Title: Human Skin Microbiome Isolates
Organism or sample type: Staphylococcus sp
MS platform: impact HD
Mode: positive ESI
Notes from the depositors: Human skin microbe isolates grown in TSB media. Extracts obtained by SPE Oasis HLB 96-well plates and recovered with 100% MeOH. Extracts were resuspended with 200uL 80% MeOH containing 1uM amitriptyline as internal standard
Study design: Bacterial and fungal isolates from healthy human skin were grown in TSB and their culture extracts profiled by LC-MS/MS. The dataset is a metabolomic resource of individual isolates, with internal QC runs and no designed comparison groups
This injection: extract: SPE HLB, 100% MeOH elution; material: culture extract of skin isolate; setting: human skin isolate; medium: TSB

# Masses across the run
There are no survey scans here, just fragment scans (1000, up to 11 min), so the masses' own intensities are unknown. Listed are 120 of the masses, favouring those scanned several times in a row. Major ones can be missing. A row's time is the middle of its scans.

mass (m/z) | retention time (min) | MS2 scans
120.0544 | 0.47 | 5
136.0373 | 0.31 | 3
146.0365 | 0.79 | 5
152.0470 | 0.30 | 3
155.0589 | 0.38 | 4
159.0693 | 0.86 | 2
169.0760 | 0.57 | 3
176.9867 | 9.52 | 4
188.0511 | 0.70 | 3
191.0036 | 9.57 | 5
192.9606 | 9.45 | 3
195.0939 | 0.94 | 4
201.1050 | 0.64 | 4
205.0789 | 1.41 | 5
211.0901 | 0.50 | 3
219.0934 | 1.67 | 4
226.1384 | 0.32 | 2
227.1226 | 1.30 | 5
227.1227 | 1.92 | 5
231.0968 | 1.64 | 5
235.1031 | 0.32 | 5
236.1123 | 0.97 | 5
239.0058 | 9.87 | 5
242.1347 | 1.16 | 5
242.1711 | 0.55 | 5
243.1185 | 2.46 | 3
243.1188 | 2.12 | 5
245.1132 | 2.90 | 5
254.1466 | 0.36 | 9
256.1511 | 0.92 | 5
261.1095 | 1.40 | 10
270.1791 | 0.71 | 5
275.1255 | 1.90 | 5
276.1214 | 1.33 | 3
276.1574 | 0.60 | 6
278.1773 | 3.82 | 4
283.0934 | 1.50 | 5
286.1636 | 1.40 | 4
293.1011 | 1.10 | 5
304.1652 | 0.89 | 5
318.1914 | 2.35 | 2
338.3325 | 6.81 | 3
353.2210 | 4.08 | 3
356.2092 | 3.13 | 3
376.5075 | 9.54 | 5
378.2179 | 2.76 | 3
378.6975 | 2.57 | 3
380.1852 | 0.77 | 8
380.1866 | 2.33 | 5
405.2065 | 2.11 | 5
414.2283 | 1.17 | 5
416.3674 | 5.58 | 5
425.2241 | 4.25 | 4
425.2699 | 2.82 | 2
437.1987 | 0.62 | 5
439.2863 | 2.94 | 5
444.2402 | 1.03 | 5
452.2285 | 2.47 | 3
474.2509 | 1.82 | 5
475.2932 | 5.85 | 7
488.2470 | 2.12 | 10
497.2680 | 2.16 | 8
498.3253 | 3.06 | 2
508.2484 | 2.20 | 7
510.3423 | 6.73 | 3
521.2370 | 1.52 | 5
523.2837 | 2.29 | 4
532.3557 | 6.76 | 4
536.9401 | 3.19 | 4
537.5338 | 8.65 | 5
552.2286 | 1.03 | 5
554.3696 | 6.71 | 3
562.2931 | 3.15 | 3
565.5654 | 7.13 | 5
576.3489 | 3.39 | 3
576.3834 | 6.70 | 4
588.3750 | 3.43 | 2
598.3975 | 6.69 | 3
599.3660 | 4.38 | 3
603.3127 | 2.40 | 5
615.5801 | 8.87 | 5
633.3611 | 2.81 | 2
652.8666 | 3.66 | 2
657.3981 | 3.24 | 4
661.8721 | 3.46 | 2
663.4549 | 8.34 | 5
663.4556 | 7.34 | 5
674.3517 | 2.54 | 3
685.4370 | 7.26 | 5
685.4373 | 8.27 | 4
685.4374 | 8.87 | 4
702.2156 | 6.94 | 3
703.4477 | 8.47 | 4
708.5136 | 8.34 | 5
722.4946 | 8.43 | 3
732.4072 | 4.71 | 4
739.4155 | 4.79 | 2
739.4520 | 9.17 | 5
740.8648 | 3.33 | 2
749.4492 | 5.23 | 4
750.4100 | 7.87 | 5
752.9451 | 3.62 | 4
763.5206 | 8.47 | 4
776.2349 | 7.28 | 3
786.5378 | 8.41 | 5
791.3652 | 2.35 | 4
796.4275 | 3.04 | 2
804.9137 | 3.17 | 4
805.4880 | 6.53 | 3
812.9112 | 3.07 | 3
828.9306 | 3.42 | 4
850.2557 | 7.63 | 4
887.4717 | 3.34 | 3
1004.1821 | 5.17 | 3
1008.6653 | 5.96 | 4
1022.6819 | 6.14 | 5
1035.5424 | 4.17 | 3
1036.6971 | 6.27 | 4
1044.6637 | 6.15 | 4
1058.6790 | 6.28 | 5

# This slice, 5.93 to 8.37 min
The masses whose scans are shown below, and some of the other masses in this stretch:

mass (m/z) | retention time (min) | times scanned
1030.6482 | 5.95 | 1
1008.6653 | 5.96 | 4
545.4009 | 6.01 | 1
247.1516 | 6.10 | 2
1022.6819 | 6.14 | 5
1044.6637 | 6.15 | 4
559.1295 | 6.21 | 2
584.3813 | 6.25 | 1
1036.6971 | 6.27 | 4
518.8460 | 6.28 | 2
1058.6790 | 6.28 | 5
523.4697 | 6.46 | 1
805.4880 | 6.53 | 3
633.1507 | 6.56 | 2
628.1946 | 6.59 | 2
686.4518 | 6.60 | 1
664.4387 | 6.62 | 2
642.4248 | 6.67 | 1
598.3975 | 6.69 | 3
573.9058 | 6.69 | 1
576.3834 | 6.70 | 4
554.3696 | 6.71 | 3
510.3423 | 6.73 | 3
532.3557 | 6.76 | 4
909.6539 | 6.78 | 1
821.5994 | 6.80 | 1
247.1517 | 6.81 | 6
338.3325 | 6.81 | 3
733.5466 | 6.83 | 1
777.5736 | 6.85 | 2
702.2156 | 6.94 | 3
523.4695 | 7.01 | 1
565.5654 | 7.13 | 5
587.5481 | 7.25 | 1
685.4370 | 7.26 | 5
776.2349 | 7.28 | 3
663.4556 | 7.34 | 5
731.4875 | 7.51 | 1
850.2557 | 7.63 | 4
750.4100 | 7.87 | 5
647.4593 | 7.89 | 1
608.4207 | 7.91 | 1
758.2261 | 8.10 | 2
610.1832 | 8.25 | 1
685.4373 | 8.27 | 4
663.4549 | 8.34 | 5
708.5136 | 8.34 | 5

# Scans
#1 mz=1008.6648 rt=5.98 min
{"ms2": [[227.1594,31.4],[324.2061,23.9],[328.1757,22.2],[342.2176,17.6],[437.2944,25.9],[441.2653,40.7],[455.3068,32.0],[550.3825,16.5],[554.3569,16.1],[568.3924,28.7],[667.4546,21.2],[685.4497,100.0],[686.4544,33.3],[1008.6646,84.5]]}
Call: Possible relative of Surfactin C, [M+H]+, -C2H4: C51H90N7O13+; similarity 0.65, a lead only.

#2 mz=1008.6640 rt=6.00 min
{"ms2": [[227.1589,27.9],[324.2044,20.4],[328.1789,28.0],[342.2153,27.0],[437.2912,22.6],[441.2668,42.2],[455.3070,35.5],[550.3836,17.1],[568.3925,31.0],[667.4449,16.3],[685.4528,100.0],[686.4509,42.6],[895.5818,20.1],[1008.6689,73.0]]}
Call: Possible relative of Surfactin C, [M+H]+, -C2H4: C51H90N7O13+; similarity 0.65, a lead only.

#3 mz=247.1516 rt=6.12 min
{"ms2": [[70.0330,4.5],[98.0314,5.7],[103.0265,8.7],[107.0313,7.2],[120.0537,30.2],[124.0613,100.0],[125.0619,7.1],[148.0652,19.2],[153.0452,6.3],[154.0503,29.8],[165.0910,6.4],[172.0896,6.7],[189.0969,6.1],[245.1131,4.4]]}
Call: No confident match or formula.

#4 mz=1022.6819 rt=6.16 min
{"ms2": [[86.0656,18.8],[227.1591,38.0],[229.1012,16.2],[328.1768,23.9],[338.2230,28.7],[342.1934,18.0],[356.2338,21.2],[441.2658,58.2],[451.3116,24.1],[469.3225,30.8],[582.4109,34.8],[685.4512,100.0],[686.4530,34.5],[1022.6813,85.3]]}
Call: Not annotated.

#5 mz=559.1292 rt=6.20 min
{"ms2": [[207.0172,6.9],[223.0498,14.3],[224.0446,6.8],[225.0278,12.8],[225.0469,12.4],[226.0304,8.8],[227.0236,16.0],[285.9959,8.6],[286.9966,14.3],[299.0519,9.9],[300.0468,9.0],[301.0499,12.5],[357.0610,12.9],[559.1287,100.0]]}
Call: Tentative composition C26H25ClN6NaO3S+. A better scan would help confirm this. Estimated probability 0.69.
Ranked candidates for C26H25ClN6O3S [M+Na]+: N#CCCN(C1CCCC1)S(=O)(=O)c1ccc(Nc2ncc3c(n2)-c2ccc(Cl)cc2NC(=O)C3)cc1 0.08 | [C-]#[N+]CCN(C1CCCC1)S(=O)(=O)c1ccc(Nc2ncc3c(n2)-c2ccc(Cl)cc2NC(=O)C3)cc1 0.03 | other 0.89

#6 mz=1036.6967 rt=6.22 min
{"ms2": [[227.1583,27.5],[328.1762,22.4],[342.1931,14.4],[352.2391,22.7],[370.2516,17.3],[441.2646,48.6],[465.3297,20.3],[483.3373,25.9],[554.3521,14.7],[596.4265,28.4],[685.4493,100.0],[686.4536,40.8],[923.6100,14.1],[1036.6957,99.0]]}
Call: Formula C53H93N7O13, ion [M+H]+. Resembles Surfactin C (C1(=O)NC(C(C)C)C(=O)NC(CC(=O)O)C(=O)NC(CC(C)C)C(=O)NC(CC(C)C)C(=O)OC(CCCCCCCCCC(C)C)CC(=O)NC(CCC(=O)O)C(=O)NC(CC(C)C)C(=O)NC1CC(C)C) but not peak for peak; possibly an isomer. Chain isomers are possible.

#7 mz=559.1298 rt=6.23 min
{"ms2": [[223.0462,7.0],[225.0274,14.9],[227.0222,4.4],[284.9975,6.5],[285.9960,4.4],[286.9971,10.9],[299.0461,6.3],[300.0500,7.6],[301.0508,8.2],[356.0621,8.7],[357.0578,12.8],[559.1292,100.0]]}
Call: Tentative composition C26H25ClN6NaO3S+. A better scan would help confirm this. Estimated probability 0.69.
Ranked candidates for C26H25ClN6O3S [M+Na]+: N#CCCN(C1CCCC1)S(=O)(=O)c1ccc(Nc2ncc3c(n2)-c2ccc(Cl)cc2NC(=O)C3)cc1 0.08 | [C-]#[N+]CCN(C1CCCC1)S(=O)(=O)c1ccc(Nc2ncc3c(n2)-c2ccc(Cl)cc2NC(=O)C3)cc1 0.03 | other 0.89

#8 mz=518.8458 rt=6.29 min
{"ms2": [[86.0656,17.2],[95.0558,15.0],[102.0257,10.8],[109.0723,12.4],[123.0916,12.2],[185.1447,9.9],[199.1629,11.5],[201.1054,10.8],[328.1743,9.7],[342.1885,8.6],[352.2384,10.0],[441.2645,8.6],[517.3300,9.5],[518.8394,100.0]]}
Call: Small ions: 123.0916 C7H11N2+.

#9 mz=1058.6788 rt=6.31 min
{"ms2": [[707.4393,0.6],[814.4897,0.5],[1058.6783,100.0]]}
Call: Elutes with scan 6, and together they fit one molecule, C53H93N7O13, as [M+H]+ there and [M+Na]+ here. So this ion is probably C53H93N7NaO13+.
Ranked candidates for C53H93N7O13 [M+Na]+: Surfactin C, CC(C)CCCCCCCCCC1CC(O)=NC(CCC(=O)O)C(O)=NC(CC(C)C)C(O)=NC(CC(C)C)C(O)=NC(C(C)C)C(O)=NC(CC(=O)O)C(O)=NC(CC(C)C)C(O)=NC(CC(C)C)C(=O)O1 0.11 | other 0.89

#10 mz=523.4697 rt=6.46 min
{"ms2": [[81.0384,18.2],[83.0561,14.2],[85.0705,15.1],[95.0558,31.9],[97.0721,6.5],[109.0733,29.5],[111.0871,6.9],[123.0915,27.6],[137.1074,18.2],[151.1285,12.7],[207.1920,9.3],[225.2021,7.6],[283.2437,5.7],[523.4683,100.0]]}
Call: Small ions: 137.1074 C8H13N2+, 123.0915 C7H11N2+.

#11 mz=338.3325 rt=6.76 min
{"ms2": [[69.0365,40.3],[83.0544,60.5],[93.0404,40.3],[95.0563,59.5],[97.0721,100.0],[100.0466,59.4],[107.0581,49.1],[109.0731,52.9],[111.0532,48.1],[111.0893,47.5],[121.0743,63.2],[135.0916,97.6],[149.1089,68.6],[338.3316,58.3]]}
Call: Small ions: 135.0916 C8H11N2+.

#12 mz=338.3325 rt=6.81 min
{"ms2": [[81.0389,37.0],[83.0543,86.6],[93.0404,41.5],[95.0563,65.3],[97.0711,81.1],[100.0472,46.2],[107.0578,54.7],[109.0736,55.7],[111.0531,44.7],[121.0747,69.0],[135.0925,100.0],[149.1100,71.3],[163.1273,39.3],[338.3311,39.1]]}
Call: Unknown.

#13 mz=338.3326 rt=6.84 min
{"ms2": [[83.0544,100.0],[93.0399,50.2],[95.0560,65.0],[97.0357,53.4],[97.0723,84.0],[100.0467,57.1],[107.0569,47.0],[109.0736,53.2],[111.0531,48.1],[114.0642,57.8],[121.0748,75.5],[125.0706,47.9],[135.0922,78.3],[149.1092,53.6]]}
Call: Small ions: 135.0922 C8H11N2+, 125.0706 C6H9N2O+.

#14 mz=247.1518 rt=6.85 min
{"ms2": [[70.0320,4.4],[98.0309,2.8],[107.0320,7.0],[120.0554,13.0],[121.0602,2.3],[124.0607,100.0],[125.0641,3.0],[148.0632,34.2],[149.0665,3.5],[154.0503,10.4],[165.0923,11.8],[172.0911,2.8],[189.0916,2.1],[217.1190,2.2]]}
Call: No confident match or formula.

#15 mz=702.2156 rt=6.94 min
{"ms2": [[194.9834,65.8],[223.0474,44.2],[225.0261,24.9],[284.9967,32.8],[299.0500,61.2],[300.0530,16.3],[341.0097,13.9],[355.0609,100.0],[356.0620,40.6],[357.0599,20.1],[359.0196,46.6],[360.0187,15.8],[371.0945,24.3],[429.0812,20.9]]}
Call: No confident match or formula.

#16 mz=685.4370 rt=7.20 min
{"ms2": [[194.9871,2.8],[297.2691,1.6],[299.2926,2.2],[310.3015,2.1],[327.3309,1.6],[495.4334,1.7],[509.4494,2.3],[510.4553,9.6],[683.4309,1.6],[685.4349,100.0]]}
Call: Tentative composition C37H67O7P2+. A better scan would help confirm this. Estimated probability 0.88.

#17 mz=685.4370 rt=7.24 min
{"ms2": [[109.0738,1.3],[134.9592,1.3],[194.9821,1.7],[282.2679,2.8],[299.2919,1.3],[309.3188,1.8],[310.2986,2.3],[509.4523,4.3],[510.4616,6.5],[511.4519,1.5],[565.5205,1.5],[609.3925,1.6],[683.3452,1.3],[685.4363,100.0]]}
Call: Tentative composition C37H67O7P2+. A better scan would help confirm this.

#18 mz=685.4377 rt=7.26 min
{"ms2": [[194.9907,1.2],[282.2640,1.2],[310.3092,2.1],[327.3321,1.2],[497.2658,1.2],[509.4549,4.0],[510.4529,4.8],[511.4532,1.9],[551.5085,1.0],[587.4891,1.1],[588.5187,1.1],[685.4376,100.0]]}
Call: Tentative composition C37H67O7P2+. A better scan would help confirm this.

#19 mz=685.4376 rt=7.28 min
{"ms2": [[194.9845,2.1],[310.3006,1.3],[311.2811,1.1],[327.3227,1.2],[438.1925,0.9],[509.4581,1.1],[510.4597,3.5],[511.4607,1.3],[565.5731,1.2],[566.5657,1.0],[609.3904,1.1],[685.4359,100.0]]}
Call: Tentative composition C37H67O7P2+. A better scan would help confirm this.

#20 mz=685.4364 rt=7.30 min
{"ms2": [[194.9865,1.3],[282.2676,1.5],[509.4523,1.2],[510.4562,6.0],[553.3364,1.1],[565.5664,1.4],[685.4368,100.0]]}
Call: Tentative composition C37H67O7P2+. A better scan would help confirm this. Estimated probability 0.85.

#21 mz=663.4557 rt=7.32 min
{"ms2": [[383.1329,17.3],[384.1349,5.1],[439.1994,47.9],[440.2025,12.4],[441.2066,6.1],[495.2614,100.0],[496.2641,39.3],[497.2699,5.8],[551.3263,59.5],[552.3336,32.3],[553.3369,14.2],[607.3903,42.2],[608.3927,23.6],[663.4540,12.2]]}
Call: Neutral losses: C4H8 to 607.3903. Ion formula C42H64O4P+; adduct and structure open. A better scan would help confirm this.

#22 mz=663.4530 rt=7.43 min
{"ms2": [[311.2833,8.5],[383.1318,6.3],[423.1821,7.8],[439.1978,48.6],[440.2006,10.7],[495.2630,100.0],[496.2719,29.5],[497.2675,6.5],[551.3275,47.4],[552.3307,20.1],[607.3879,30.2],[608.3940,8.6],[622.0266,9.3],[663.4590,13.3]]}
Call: Neutral losses: C4H8 to 607.3879. Ion formula C42H64O4P+; adduct and structure open. A better scan would help confirm this.

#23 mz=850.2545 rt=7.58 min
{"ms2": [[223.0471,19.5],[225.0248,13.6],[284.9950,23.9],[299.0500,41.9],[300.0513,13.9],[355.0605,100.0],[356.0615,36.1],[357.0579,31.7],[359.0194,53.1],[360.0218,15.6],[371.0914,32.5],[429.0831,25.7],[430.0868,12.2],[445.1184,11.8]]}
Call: Tentative composition C42H44NO18+. This ion alone may not settle the call. Estimated probability 0.77.

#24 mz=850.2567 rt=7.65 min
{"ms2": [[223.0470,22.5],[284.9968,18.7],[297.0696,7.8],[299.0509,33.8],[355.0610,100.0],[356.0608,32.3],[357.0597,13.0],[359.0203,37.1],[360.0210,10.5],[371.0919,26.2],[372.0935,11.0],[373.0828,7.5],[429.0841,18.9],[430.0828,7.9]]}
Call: Tentative composition C42H44NO18+. This ion alone may not settle the call. Estimated probability 0.78.

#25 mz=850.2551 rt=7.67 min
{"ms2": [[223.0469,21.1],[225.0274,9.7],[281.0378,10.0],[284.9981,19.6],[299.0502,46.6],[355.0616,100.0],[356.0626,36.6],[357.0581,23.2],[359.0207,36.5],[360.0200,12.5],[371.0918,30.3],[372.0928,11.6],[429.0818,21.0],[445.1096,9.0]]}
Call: Tentative composition C42H44NO18+. This ion alone may not settle the call. Estimated probability 0.78.

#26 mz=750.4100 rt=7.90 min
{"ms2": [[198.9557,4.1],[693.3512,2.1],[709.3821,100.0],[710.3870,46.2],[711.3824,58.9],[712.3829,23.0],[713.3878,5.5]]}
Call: Ranked ion formulas (unconfirmed): C34H67NNaO11P2+ 0.17.

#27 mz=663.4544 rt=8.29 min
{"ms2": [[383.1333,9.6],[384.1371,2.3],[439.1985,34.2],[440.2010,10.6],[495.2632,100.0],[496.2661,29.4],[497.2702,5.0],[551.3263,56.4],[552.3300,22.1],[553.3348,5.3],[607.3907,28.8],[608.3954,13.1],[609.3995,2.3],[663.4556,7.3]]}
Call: Neutral losses: C4H8 to 607.3907. Ion formula C42H64O4P+; adduct and structure open. A better scan would help confirm this.

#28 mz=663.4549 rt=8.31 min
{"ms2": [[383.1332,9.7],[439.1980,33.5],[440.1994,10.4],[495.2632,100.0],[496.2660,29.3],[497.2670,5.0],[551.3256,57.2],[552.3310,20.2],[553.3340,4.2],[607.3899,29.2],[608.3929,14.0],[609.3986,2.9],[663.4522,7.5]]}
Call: Neutral losses: C4H8 to 607.3899. Ion formula C42H64O4P+; adduct and structure open. A better scan would help confirm this.

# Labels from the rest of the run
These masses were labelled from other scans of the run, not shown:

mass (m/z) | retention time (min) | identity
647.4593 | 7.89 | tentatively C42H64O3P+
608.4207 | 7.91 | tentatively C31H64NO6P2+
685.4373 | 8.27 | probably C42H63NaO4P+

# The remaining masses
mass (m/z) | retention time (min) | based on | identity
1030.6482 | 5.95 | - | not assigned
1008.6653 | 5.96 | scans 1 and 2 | not assigned
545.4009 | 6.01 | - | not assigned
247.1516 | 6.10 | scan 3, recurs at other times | not assigned (perhaps background, or a peak's tail)
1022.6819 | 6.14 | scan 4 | not assigned
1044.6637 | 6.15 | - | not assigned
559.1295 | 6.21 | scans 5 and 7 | tentatively C26H25ClN6NaO3S+
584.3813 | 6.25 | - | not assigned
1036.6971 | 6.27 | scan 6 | tentatively Surfactin C or an isomer, C53H93N7O13 [M+H]+
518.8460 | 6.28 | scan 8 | not assigned
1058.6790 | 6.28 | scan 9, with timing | probably [M+Na]+ of the molecule that gives 1036.6971 (tentatively Surfactin C or an isomer)
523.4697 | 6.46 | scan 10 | not assigned
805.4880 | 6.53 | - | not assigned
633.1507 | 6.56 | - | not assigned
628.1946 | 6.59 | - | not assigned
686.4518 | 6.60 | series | probably a PEG-type polymer or detergent, in a series with steps of C2H4O
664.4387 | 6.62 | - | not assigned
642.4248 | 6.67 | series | probably a PEG-type polymer or detergent, in a series with steps of C2H4O
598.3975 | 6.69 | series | probably a PEG-type polymer or detergent, in a series with steps of C2H4O
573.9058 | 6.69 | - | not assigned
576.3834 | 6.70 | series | probably a PEG-type polymer or detergent, in a series with steps of C2H4O
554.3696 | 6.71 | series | probably a PEG-type polymer or detergent, in a series with steps of C2H4O
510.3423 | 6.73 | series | probably a PEG-type polymer or detergent, in a series with steps of C2H4O
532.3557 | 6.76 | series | probably a PEG-type polymer or detergent, in a series with steps of C2H4O
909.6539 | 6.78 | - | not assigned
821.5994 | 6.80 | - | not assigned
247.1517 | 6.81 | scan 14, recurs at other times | not assigned (perhaps background, or a peak's tail)
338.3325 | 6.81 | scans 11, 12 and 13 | not assigned
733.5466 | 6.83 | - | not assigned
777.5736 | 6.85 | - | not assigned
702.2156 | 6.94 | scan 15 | not assigned
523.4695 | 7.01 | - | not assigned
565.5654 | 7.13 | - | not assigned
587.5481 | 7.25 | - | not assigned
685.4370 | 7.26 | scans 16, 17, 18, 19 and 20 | tentatively C37H67O7P2+
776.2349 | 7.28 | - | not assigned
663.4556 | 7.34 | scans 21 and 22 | probably C42H64O4P+
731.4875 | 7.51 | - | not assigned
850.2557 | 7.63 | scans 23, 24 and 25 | tentatively C42H44NO18+
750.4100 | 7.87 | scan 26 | not assigned
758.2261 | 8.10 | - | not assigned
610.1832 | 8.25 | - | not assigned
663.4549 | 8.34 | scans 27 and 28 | probably C42H64O4P+
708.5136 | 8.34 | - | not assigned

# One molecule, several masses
- At 6.27 min, 2 masses probably come from one molecule, tentatively Surfactin C or an isomer (C53H93N7O13): 1036.6971 [M+H]+ and 1058.6790 [M+Na]+.